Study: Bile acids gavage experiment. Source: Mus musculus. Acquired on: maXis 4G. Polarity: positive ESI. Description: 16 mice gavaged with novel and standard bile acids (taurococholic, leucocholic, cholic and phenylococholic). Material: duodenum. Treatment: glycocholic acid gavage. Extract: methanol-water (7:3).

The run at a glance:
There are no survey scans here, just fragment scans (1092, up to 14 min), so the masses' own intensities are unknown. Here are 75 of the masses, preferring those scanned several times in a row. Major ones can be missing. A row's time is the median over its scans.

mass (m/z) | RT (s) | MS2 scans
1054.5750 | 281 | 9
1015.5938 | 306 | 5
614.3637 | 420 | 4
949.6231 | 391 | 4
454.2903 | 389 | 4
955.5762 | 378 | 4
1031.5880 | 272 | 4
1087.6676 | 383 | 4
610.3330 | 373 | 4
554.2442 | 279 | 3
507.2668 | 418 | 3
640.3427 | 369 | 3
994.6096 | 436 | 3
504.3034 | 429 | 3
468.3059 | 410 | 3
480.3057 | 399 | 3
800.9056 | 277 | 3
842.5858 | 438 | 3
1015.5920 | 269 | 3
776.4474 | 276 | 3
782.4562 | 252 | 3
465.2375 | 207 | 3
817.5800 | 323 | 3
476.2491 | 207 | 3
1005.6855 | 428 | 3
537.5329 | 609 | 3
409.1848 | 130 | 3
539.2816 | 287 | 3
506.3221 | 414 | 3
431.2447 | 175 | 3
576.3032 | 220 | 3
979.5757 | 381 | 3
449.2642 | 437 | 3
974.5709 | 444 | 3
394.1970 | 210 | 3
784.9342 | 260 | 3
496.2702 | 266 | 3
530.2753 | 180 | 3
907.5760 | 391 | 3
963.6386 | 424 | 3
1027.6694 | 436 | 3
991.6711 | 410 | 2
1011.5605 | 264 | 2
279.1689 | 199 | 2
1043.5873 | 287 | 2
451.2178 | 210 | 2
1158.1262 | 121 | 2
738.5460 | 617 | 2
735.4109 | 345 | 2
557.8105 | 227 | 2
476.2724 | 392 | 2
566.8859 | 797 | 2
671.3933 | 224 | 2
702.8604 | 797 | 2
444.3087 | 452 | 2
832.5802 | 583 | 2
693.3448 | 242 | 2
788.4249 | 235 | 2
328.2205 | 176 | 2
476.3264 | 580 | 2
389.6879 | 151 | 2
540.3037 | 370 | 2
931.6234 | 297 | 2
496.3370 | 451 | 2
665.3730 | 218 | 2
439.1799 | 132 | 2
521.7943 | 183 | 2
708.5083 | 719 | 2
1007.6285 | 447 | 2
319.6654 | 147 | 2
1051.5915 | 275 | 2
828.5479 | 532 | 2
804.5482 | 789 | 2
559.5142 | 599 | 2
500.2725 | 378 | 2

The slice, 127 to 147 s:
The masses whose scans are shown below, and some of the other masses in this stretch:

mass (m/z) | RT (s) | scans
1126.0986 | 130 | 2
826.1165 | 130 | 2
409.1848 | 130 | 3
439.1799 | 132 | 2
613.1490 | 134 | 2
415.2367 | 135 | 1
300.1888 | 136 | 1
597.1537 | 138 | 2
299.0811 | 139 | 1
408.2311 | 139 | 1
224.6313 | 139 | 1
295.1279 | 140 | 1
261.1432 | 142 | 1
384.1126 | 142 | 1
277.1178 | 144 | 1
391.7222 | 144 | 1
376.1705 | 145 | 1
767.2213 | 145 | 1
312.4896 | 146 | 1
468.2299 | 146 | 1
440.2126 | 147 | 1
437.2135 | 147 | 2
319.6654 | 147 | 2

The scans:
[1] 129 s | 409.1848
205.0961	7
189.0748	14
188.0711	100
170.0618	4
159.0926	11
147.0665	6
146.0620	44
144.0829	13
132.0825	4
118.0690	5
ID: Ion C22H25N4O4+, likely [M+H]+ of C22H24N4O4; structure open. This scan alone may not settle the call.
Assigned peaks:
  159.0926 C10H11N2+
  188.0711 C11H10NO2+

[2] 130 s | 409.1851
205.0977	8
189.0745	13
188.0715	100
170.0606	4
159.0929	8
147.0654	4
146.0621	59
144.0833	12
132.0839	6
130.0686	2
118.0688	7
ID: Ion C22H25N4O4+, likely [M+H]+ of C22H24N4O4; structure open. This scan alone may not settle the call.
Assigned peaks:
  170.0606 C11H8NO+
  188.0715 C11H10NO2+
  205.0977 C11H13N2O2+

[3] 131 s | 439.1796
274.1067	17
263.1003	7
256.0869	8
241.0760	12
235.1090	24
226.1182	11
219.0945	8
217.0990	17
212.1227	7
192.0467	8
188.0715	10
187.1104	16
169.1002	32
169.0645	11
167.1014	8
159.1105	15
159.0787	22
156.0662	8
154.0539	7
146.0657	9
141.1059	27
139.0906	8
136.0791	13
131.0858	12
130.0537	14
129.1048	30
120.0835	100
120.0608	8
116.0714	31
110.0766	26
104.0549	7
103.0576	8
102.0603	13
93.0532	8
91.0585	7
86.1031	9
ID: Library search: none. No confident formula. Low-mass fragments fit 156.0662 C7H10NO3+, 131.0858 C10H11+, 116.0714 C5H10NO2+.

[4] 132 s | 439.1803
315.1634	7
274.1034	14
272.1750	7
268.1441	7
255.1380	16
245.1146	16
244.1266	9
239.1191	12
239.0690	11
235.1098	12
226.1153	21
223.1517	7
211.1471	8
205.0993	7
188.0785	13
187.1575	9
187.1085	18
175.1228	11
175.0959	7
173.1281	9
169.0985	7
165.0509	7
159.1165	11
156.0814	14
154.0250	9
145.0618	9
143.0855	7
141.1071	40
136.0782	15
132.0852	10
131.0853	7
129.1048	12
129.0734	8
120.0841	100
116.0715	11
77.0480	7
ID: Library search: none. No confident formula. Low-mass fragments fit 159.1165 C12H15+, 156.0814 C11H10N+, 143.0855 C11H11+, 131.0853 C10H11+.

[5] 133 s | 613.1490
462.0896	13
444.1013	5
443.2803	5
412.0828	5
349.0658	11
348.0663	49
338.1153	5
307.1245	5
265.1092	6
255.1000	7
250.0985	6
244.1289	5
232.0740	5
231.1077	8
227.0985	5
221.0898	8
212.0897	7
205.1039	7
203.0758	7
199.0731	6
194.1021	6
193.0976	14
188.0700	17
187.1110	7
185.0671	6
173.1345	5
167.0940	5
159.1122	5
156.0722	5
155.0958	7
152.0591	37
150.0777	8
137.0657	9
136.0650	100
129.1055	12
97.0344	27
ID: Ion C20H26N10O11P+, likely [M+H]+ of C20H25N10O11P; structure open. Class: Purine nucleotides.
Assigned peaks:
  150.0777 C6H8N5+
  159.1122 C7H15N2O2+
  185.0671 C6H9N4O3+
  193.0976 C10H13N2O2+
Chance of each structure for C20H25N10O11P [M+H]+:
  0.20 Nc1nc2c(ncn2C2OC(COP(=O)(O)OC3C(CO)OC(n4cnc5c(N)ncnc54)C3O)C(O)C2O)c(=O)[nH]1
  0.18 Nc1nc2c(ncn2C2OC(CO)C(OP(=O)(O)OCC3OC(n4cnc5c(N)ncnc54)C(O)C3O)C2O)c(=O)[nH]1
  0.13 Nc1nc2c(ncn2C2OC(CO)C(O)C2OP(=O)(O)OCC2OC(n3cnc4c(N)ncnc43)C(O)C2O)c(=O)[nH]1
  0.04 COC1OC(n2cnc3c(N)ncnc32)C(O)C1OP(=O)(O)OCC1OC(n2cnc3c(=O)[nH]c(N)nc32)C(O)C1O
  0.04 COC1OC(n2cnc3c(=O)[nH]c(N)nc32)C(OP(=O)(O)OCC2OC(n3cnc4c(N)ncnc43)C(O)C2O)C1O
  0.41 none of these

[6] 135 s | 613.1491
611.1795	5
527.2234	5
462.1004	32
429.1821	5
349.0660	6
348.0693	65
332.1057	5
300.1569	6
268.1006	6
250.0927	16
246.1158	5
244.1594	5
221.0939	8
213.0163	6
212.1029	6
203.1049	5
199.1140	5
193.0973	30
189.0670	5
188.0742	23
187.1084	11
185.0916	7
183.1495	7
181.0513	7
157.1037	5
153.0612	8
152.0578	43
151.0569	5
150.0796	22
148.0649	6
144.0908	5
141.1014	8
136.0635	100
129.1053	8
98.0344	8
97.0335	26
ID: Ion C20H26N10O11P+, likely [M+H]+ of C20H25N10O11P; structure open. Class: Purine nucleotides.
Assigned peaks:
  183.1495 C10H19N2O+
  187.1084 C8H15N2O3+
  189.0670 C8H14O3P+
  193.0973 C10H13N2O2+
  221.0939 C9H18O4P+
  300.1569 C14H18N7O+
Chance of each structure for C20H25N10O11P [M+H]+:
  0.21 Nc1nc2c(ncn2C2OC(COP(=O)(O)OC3C(CO)OC(n4cnc5c(N)ncnc54)C3O)C(O)C2O)c(=O)[nH]1
  0.18 Nc1nc2c(ncn2C2OC(CO)C(OP(=O)(O)OCC3OC(n4cnc5c(N)ncnc54)C(O)C3O)C2O)c(=O)[nH]1
  0.14 Nc1nc2c(ncn2C2OC(CO)C(O)C2OP(=O)(O)OCC2OC(n3cnc4c(N)ncnc43)C(O)C2O)c(=O)[nH]1
  0.47 none of these

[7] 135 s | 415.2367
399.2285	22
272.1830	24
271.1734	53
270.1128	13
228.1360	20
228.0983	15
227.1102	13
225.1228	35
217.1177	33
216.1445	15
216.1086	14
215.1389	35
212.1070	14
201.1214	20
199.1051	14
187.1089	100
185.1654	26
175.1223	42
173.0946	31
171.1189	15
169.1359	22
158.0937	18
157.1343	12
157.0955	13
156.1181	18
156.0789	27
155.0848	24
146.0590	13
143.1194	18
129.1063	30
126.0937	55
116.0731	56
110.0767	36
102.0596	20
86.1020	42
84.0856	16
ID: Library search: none. No confident formula. Low-mass fragments fit 157.1343 C8H17N2O+, 155.0848 C12H11+.

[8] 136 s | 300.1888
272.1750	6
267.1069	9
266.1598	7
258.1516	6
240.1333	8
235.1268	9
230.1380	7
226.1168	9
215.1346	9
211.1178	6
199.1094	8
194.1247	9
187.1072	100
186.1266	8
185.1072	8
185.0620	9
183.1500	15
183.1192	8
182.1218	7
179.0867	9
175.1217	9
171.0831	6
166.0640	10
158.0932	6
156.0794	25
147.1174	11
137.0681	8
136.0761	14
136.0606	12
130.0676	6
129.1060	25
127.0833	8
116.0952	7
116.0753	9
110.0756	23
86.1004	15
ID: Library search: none. No confident formula.

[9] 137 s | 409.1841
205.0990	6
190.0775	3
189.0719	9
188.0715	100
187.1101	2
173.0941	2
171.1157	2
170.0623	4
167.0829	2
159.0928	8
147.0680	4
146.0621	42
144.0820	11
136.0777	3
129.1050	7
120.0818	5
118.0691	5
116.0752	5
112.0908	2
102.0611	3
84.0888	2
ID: Ion C22H25N4O4+, likely [M+H]+ of C22H24N4O4; structure open. This scan alone may not settle the call.
Assigned peaks:
  120.0818 C8H10N+
  188.0715 C11H10NO2+

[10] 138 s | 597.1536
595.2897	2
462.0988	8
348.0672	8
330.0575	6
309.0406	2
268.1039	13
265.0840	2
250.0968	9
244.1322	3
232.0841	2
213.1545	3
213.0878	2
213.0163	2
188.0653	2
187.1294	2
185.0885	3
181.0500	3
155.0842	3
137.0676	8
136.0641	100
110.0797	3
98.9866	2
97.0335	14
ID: Ion C20H26N10O10P+, likely [M+H]+ of C20H25N10O10P; structure open. Class: Purine nucleotides.
Chance of each structure for C20H25N10O10P [M+H]+:
  0.48 Nc1ncnc2c1ncn2C1OC(COP(=O)(O)OC2C(CO)OC(n3cnc4c(N)ncnc43)C2O)C(O)C1O
  0.13 Nc1ncnc2c1ncn2C1OC(COP(=O)(O)OC2C(O)C(CO)OC2n2cnc3c(N)ncnc32)C(O)C1O
  0.03 Nc1ncnc2c1ncn2C1OC(COO)CC1OP(=O)(O)OCC1OC(n2cnc3c(N)ncnc32)C(O)C1O
  0.36 none of these

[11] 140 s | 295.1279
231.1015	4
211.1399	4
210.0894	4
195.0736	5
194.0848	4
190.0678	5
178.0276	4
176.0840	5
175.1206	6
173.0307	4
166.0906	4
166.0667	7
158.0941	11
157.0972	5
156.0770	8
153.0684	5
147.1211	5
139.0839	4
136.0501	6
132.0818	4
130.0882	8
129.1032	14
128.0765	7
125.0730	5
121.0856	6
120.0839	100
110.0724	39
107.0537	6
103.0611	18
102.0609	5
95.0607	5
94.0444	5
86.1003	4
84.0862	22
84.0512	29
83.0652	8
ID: Ion formula C14H19N2O5+; adduct and structure open. This scan alone may not settle the call. Some main peaks are unassigned, so the spectrum may be mixed.

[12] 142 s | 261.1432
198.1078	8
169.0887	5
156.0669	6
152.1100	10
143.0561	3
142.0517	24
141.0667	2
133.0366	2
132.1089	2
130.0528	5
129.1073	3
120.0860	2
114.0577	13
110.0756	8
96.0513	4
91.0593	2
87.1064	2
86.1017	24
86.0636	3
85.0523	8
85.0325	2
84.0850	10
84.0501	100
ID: Tentative composition C11H21N2O5+. Some main peaks are unassigned, so the spectrum may be mixed.

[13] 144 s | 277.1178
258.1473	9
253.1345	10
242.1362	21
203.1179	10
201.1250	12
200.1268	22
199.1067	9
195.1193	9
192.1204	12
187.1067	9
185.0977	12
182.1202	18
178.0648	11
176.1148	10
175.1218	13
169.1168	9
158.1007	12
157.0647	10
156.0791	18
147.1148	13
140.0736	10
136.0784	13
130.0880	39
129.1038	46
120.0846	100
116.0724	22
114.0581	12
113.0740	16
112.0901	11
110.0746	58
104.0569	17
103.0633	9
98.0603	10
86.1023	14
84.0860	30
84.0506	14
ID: Tentative composition C14H17N2O4+. This ion alone may not settle the call. Some main peaks are unassigned, so the spectrum may be mixed.

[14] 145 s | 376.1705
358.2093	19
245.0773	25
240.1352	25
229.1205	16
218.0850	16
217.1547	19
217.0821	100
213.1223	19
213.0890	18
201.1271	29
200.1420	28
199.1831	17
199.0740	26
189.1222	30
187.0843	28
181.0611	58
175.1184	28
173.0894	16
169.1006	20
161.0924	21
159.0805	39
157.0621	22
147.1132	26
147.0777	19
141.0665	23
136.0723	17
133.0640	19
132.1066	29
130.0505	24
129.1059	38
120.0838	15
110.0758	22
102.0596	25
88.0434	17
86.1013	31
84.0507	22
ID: Tentative composition C15H26N3O8+. This scan alone may not settle the call.
Assigned peaks:
  130.0505 C5H8NO3+
  133.0640 C9H9O+
  136.0723 C3H10N3O3+
  141.0665 C6H9N2O2+
  147.1132 C6H15N2O2+
  159.0805 C11H11O+
  161.0924 C6H13N2O3+
  169.1006 C13H13+
  181.0611 C8H9N2O3+
  199.0740 C11H9N3O+•
  201.1271 C14H17O+
  213.0890 C12H11N3O+•
  217.0821 C8H13N2O5+
  217.1547 C10H21N2O3+
  229.1205 C13H15N3O+•
  240.1352 C11H18N3O3+
  245.0773 C9H13N2O6+
Chance of each structure for C15H25N3O8 [M+H]+:
  0.10 Asp-Glu-Leu, CC(C)CC(NC(=O)C(CCC(=O)O)NC(=O)C(N)CC(=O)O)C(=O)O
  0.08 Glu-Asp-Leu, CC(C)CC(NC(=O)C(CC(=O)O)NC(=O)C(N)CCC(=O)O)C(=O)O
  0.05 Glu-Asp-Ile, CCC(C)C(NC(=O)C(CC(=O)O)NC(=O)C(N)CCC(=O)O)C(=O)O
  0.05 Asp-Glu-Ile, CCC(C)C(NC(=O)C(CCC(=O)O)NC(=O)C(N)CC(=O)O)C(=O)O
  0.72 none of these

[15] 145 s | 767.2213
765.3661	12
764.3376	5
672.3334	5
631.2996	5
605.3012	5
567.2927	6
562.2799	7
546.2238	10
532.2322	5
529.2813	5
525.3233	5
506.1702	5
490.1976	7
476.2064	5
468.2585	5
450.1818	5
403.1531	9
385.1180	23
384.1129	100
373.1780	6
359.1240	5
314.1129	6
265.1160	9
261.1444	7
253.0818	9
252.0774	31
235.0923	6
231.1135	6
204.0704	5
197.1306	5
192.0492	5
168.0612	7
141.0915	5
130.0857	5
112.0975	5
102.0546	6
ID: Possibly a dimer of the ion at 384.1129. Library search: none. No confident formula. Low-mass fragments fit 141.0915 C8H13O2+, 102.0546 C4H8NO2+.

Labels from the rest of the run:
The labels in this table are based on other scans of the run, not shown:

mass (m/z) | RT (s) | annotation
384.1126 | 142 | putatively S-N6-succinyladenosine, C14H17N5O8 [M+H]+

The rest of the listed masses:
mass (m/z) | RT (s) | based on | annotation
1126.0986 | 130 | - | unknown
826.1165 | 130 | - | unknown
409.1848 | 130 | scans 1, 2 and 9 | probably C22H24N4O4 [M+H]+
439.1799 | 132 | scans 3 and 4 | unknown
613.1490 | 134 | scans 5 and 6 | probably C20H25N10O11P [M+H]+
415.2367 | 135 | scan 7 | unknown
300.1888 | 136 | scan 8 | unknown
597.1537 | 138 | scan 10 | probably C20H25N10O10P [M+H]+
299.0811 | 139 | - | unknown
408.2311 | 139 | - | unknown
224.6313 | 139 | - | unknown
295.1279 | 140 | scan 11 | probably C14H19N2O5+ (the spectrum may be mixed)
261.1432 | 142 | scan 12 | tentatively C11H21N2O5+ (the spectrum may be mixed)
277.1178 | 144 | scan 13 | tentatively C14H17N2O4+ (the spectrum may be mixed)
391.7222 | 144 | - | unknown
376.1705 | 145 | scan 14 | tentatively C15H26N3O8+
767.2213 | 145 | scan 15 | unknown
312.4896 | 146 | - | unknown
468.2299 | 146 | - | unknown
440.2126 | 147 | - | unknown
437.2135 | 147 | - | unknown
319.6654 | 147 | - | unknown